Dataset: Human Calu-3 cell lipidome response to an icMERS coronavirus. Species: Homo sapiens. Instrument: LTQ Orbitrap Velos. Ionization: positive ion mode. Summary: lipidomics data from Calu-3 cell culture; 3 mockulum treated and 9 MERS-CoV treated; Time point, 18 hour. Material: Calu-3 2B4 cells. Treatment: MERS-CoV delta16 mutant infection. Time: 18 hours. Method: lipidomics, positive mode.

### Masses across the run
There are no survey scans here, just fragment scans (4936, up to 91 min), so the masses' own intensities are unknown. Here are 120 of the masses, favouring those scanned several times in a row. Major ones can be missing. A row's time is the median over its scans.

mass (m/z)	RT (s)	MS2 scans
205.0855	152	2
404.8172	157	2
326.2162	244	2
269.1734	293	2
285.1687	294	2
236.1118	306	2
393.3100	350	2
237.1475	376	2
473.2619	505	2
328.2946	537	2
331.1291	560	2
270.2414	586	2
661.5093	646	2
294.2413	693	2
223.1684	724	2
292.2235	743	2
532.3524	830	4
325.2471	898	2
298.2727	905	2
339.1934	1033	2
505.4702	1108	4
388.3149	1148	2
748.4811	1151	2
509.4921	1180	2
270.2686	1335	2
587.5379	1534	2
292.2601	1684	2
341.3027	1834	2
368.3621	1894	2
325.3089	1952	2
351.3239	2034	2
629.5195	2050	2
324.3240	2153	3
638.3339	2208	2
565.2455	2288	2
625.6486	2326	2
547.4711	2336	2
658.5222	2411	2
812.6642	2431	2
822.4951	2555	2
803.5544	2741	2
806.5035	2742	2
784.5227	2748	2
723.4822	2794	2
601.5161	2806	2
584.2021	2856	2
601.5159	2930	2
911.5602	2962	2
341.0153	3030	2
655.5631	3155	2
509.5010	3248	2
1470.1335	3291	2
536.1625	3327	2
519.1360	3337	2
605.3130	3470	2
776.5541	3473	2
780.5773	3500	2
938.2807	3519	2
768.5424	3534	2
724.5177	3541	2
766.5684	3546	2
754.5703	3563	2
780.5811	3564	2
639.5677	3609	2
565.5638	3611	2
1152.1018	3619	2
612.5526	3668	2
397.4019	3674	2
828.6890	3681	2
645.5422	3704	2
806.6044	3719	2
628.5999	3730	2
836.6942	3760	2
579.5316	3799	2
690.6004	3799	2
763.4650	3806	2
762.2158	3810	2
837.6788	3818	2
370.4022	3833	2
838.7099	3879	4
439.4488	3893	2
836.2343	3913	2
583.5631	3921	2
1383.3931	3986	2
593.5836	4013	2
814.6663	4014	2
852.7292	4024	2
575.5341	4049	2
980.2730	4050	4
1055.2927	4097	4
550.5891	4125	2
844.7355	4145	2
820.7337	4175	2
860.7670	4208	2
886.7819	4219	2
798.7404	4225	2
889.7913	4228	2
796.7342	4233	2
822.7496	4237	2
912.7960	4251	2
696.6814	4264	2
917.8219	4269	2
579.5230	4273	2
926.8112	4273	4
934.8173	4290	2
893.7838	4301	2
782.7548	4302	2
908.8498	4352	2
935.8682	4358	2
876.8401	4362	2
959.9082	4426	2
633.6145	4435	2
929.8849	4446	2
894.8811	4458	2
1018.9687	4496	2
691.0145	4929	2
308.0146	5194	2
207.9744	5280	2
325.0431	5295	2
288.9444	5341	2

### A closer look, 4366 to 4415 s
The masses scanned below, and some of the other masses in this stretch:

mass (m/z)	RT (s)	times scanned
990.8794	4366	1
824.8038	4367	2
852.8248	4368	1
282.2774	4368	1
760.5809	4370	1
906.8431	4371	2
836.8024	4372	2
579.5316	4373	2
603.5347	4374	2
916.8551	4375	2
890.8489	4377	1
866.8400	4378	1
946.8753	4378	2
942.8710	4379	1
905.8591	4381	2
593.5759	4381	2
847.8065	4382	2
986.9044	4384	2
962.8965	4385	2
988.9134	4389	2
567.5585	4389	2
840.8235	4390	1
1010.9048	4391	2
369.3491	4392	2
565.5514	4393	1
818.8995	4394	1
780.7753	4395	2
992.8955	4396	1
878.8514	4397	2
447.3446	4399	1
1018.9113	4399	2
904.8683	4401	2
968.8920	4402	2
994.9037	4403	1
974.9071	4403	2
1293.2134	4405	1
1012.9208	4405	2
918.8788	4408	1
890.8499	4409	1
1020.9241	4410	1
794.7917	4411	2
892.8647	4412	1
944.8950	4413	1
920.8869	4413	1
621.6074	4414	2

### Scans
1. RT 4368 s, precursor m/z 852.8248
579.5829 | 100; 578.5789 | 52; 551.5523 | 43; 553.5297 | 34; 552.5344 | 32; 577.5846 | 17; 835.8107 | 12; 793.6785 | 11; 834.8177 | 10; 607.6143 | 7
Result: Best ion formula, uncertain: C54H108NO5+. The selected precursor is its M+2 isotope peak.

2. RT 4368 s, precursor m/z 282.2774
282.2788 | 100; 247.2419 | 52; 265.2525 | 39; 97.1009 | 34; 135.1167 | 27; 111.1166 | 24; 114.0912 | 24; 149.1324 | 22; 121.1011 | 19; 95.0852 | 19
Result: FA 18:1 amide, C18H35NO, [M+H]+ (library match). Class: fatty acid amide.
Annotated peaks: m/z 282.2788 C18H36NO+ precursor; m/z 265.2525 C18H33O+ (loss of NH3); m/z 247.2419 C18H31+ (loss of H2O + NH3); m/z 149.1324 C11H17+; m/z 135.1167 C10H15+; m/z 121.1011 C9H13+; m/z 114.0912 C6H12NO+ (loss of C12H24); m/z 111.1166 C8H15+ (loss of C10H21NO); m/z 97.1009 C7H13+ (loss of C11H23NO); m/z 95.0852 C7H11+ (loss of C11H25NO)

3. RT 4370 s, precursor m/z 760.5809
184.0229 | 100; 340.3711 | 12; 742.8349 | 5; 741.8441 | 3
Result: Ion formula C42H83NO8P+; adduct and structure open. Likely class: Glycerophospholipids. A better scan would help confirm this.
Annotated peaks: m/z 184.0229 C7H6NO5+

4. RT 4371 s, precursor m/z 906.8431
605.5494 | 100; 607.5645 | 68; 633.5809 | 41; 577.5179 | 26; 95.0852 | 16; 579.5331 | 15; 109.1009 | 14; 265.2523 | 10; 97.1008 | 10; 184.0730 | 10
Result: Lipid: TG 54:1 (C57H108O6, [M+NH4]+).
Annotated peaks: m/z 633.5809 C41H77O4+; m/z 607.5645 C39H75O4+; m/z 605.5494 C39H73O4+; m/z 579.5331 C37H71O4+; m/z 577.5179 C37H69O4+; m/z 265.2523 C18H33O+; m/z 109.1009 C8H13+; m/z 97.1008 C7H13+; m/z 95.0852 C7H11+

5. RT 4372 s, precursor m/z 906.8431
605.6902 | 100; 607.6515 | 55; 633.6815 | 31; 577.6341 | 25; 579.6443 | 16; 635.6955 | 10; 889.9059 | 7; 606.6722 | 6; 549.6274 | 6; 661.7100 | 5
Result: Best ion formula, uncertain: C57H112NO6+. A better scan would help confirm this.

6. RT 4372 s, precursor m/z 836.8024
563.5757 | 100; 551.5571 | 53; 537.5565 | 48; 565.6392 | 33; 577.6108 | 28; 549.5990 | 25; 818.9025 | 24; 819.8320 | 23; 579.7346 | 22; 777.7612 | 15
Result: Best ion formula, uncertain: C53H106NO5+.

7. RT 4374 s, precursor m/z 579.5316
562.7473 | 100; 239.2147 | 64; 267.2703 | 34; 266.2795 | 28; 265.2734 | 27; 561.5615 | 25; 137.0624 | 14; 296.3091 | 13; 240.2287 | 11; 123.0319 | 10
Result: Ion formula C37H71O4+; adduct and structure open. A better scan would help confirm this.

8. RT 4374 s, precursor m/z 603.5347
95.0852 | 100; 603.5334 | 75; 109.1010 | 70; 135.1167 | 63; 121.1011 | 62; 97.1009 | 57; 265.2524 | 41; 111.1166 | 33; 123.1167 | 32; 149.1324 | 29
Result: Ion formula C39H71O4+; adduct and structure open. Likely class: Glycerolipids.
Annotated peaks: m/z 603.5334 C39H71O4+ precursor; m/z 265.2524 C18H33O+; m/z 149.1324 C11H17+; m/z 135.1167 C10H15+; m/z 123.1167 C9H15+; m/z 121.1011 C9H13+; m/z 111.1166 C8H15+; m/z 109.1010 C8H13+; m/z 97.1009 C7H13+; m/z 95.0852 C7H11+

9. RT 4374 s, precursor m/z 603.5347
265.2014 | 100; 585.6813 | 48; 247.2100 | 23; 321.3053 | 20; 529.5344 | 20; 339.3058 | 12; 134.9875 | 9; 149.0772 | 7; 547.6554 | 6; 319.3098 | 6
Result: Ion formula C39H71O4+; adduct and structure open. A better scan would help confirm this. Much of the strong signal is not assigned to this ion.

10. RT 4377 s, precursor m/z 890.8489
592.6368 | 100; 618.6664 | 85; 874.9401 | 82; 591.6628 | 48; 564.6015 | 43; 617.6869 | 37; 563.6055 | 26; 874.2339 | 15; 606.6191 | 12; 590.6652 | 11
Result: Best ion formula, uncertain: C57H112NO5+.

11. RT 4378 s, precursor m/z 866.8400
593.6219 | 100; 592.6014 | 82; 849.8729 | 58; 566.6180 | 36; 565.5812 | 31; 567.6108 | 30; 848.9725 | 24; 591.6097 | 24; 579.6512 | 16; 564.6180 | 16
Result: Best ion formula, uncertain: C55H110NO5+. The selected precursor is its M+2 isotope peak.

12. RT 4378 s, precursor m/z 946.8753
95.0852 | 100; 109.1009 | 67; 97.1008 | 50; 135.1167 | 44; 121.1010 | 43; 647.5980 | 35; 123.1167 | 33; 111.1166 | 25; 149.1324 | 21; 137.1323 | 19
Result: Ion formula C60H116NO6+; adduct and structure open. Likely class: Glycerolipids.
Annotated peaks: m/z 647.5980 C42H79O4+; m/z 149.1324 C11H17+; m/z 137.1323 C10H17+; m/z 135.1167 C10H15+; m/z 123.1167 C9H15+; m/z 121.1010 C9H13+; m/z 111.1166 C8H15+; m/z 109.1009 C8H13+; m/z 97.1008 C7H13+; m/z 95.0852 C7H11+

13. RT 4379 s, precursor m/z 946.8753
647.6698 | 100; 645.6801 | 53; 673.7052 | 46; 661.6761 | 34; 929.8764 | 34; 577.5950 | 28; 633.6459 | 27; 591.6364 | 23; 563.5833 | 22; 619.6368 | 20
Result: Ion formula C60H116NO6+; adduct and structure open.

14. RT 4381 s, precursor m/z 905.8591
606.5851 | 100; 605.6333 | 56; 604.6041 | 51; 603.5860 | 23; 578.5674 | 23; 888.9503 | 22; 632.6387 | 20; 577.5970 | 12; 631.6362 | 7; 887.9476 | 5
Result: Best ion formula, uncertain: C57H113N2O5+. A better scan would help confirm this.

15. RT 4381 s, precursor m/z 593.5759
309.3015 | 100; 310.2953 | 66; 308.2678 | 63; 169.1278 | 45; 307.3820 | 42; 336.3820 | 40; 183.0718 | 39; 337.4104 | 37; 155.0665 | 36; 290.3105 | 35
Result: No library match. No formula scored well.

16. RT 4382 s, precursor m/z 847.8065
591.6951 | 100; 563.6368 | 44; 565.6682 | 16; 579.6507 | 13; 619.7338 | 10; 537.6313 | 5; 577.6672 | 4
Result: Best ion formula, uncertain: C55H107O5+. A better scan would help confirm this. Much of the strong signal is not assigned to this ion.

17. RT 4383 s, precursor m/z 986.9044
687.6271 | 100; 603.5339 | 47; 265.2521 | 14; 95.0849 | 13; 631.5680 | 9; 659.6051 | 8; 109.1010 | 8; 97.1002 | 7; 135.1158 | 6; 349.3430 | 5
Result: triacylglycerol; TG 60:3; C63H116O6; [M+NH4]+.
Annotated peaks: m/z 687.6271 C45H83O4+; m/z 631.5680 C41H75O4+; m/z 603.5339 C39H71O4+; m/z 265.2521 C18H33O+; m/z 135.1158 C10H15+; m/z 109.1010 C8H13+; m/z 97.1002 C7H13+; m/z 95.0849 C7H11+

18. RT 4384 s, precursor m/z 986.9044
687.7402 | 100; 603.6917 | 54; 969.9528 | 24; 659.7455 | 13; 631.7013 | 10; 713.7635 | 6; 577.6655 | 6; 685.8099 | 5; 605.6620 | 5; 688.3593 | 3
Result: Best ion formula, uncertain: C63H120NO6+. A better scan would help confirm this.

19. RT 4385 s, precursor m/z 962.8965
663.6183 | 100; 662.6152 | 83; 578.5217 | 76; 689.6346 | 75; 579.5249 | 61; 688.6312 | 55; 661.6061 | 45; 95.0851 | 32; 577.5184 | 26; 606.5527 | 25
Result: Best ion formula, uncertain: C61H118NO6+. The selected precursor is its M+2 isotope peak.

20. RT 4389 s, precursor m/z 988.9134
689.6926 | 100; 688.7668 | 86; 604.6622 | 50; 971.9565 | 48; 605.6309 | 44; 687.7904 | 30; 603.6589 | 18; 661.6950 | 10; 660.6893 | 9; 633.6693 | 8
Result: Ion formula C63H120NO6+; adduct and structure open. The selected precursor is its M+2 isotope peak.

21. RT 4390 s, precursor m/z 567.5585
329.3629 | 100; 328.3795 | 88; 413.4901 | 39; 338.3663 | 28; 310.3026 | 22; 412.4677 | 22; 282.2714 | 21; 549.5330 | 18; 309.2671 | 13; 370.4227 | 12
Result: Best ion formula, uncertain: C39H71N2+. A better scan would help confirm this.

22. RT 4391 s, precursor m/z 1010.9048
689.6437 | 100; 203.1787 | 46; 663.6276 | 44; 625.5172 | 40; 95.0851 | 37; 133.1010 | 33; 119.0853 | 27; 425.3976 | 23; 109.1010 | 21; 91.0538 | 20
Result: [M+NH4]+ of TG 62:5, C65H116O6 (rule-based lipid annotation).
Annotated peaks: m/z 689.6437 C45H85O4+; m/z 663.6276 C43H83O4+; m/z 625.5172 C41H69O4+; m/z 425.3976 C27H53O3+; m/z 203.1787 C15H23+; m/z 133.1010 C10H13+; m/z 119.0853 C9H11+; m/z 109.1010 C8H13+; m/z 95.0851 C7H11+; m/z 91.0538 C7H7+

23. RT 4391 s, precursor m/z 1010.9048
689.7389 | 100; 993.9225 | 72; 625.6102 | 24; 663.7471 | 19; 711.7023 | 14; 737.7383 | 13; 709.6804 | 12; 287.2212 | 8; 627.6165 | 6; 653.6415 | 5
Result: Best ion formula, uncertain: C65H120NO6+. A better scan would help confirm this.
Annotated peaks: m/z 737.7383 C48H97O4+; m/z 711.7023 C49H91O2+; m/z 653.6415 C42H85O4+; m/z 625.6102 C40H81O4+; m/z 287.2212 C16H31O4+

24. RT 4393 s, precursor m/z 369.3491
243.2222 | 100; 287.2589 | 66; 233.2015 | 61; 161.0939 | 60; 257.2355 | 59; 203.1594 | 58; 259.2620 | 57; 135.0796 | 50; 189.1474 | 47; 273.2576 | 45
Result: Ion formula C27H45+; adduct and structure open. A better scan would help confirm this. Much of the strong signal is not assigned to this ion.

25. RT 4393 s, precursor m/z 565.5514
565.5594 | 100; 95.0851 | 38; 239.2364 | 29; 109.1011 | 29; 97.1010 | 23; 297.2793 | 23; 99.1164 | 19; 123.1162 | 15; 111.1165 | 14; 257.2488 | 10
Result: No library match. Tentative formulas, best first: C37H73O3+, score 0.82. Top candidate: [M+H]+ of C37H72O3. If C37H73O3+: fragment formulas: 297.2793 C19H37O2+, 239.2364 C16H31O+, 123.1162 C9H15+, 111.1165 C8H15+, 109.1011 C8H13+, 99.1164 C7H15+, 97.1010 C7H13+, 95.0851 C7H11+.

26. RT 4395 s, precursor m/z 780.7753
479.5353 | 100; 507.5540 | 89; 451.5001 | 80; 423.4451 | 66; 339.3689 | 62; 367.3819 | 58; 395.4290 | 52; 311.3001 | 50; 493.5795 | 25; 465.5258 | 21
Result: Best ion formula, uncertain: C50H102NO4+. A better scan would help confirm this.

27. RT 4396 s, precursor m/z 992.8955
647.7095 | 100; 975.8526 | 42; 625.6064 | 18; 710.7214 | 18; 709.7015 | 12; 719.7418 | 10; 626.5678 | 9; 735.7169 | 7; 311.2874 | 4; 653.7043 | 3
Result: Best ion formula, uncertain: C65H118NO5+. A better scan would help confirm this.

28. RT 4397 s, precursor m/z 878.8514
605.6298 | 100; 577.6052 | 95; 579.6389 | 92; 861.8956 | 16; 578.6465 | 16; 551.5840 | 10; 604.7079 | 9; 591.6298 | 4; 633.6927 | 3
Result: Best ion formula, uncertain: C56H112NO5+. A better scan would help confirm this.

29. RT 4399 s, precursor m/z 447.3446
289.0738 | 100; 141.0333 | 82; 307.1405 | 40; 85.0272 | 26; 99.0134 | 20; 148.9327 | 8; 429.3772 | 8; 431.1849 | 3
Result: Best ion formula, uncertain: C28H47O4+. A better scan would help confirm this. Much of the strong signal is not assigned to this ion.

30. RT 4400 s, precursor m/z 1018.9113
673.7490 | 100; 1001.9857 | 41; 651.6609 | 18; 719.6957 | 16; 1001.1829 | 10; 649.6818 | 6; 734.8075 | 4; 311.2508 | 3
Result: Best ion formula, uncertain: C67H120NO5+. A better scan would help confirm this.

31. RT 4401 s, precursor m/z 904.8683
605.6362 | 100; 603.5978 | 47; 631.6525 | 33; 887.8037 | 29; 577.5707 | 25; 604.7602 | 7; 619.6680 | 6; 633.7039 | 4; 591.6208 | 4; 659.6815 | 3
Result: Best ion formula, uncertain: C58H114NO5+. A better scan would help confirm this.

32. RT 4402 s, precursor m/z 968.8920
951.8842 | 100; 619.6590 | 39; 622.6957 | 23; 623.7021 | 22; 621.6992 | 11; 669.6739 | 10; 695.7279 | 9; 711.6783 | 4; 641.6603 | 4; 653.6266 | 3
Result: Best ion formula, uncertain: C63H118NO5+. A better scan would help confirm this.

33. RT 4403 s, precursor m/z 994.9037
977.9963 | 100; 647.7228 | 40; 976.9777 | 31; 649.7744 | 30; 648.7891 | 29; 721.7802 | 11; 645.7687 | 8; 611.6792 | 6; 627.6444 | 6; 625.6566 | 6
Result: Best ion formula, uncertain: C65H118NO5+. The selected precursor is its M+2 isotope peak.

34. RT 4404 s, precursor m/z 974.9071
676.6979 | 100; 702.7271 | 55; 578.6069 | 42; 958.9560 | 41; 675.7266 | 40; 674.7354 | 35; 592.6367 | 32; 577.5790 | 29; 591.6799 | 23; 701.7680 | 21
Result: Best ion formula, uncertain: C62H120NO6+. Likely class: Glycerolipids.
Annotated peaks: m/z 676.6979 C45H90NO2+; m/z 592.6367 C40H82NO+; m/z 591.6799 C42H87+

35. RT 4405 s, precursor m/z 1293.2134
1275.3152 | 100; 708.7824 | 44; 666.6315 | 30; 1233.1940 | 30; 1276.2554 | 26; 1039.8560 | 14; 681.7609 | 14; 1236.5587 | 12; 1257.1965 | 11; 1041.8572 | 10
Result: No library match. No formula scored well. Losses from the precursor: 2 H2O to 1257.1965, C2H4O2 to 1233.1940.

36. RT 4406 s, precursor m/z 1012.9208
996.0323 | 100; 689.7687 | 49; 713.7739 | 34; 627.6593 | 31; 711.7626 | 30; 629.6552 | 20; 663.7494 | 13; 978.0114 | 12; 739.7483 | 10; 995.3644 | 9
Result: Best ion formula, uncertain: C65H122NO6+.

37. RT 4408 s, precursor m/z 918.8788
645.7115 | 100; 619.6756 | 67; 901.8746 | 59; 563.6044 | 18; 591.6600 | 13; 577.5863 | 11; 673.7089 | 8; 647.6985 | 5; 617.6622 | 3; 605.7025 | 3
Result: Best ion formula, uncertain: C59H116NO5+.
Annotated peaks: m/z 619.6756 C43H87O+

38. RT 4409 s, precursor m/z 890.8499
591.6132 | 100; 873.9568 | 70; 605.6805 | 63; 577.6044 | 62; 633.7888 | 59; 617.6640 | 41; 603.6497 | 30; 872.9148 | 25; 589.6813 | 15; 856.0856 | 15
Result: Best ion formula, uncertain: C57H112NO5+.

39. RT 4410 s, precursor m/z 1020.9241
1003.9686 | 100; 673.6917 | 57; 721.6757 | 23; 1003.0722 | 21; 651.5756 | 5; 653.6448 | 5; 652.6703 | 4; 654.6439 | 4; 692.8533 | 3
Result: Best ion formula, uncertain: C67H122NO5+. A better scan would help confirm this.

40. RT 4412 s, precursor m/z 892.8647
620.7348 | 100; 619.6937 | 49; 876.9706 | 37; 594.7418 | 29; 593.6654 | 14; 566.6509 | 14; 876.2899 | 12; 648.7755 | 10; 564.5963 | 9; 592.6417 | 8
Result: Best ion formula, uncertain: C57H114NO5+.

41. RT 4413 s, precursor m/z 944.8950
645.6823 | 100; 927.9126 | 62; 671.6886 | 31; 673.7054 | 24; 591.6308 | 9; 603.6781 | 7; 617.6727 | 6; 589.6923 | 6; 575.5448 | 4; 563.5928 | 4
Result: Best ion formula, uncertain: C61H118NO5+. A better scan would help confirm this.

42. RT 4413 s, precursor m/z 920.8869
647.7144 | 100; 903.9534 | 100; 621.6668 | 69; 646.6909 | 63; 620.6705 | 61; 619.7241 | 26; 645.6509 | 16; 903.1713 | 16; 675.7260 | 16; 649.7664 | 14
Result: Best ion formula, uncertain: C59H116NO5+. The selected precursor is its M+2 isotope peak.

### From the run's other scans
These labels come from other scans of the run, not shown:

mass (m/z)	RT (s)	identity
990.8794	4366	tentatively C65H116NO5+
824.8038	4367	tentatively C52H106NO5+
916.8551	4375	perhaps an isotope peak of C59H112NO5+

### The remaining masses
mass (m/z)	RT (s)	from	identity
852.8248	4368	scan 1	perhaps an isotope peak of C54H108NO5+
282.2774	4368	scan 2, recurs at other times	putatively FA 18:1 amide, C18H35NO [M+H]+, usually a lab contaminant (perhaps background, or a peak's tail)
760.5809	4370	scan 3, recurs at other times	probably C42H83NO8P+ (perhaps background, or a peak's tail)
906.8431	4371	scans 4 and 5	TG 54:1, C57H108O6 [M+NH4]+
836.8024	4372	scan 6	tentatively C53H106NO5+
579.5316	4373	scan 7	probably C37H71O4+
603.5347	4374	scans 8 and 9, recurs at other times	C39H71O4+ (perhaps background, or a peak's tail)
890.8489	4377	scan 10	tentatively C57H112NO5+
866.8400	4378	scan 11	perhaps an isotope peak of C55H110NO5+
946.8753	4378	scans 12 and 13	C60H116NO6+
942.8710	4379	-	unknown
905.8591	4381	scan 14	tentatively C57H113N2O5+
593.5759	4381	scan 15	unknown
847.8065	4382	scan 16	tentatively C55H107O5+ (the spectrum may be mixed)
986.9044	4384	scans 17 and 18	TG 60:3, C63H116O6 [M+NH4]+
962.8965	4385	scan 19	perhaps an isotope peak of C61H118NO6+
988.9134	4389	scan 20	perhaps an isotope peak of C63H120NO6+
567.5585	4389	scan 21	tentatively C39H71N2+
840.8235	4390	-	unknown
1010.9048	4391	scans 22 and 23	TG 62:5, C65H116O6 [M+NH4]+
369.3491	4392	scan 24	probably C27H45+ (the spectrum may be mixed)
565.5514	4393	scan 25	unknown
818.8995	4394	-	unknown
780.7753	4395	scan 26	tentatively C50H102NO4+
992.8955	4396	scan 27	tentatively C65H118NO5+
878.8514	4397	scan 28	tentatively C56H112NO5+
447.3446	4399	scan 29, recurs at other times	tentatively C28H47O4+ (the spectrum may be mixed) (perhaps background, or a peak's tail)
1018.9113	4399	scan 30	tentatively C67H120NO5+
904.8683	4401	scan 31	tentatively C58H114NO5+
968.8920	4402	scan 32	tentatively C63H118NO5+
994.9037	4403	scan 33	perhaps an isotope peak of C65H118NO5+
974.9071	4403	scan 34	tentatively C62H120NO6+
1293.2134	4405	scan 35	unknown
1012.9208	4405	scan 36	tentatively C65H122NO6+
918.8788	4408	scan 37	tentatively C59H116NO5+
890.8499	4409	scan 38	tentatively C57H112NO5+
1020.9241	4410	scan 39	tentatively C67H122NO5+
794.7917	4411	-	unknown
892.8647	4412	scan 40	tentatively C57H114NO5+
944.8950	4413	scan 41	tentatively C61H118NO5+
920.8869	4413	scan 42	perhaps an isotope peak of C59H116NO5+
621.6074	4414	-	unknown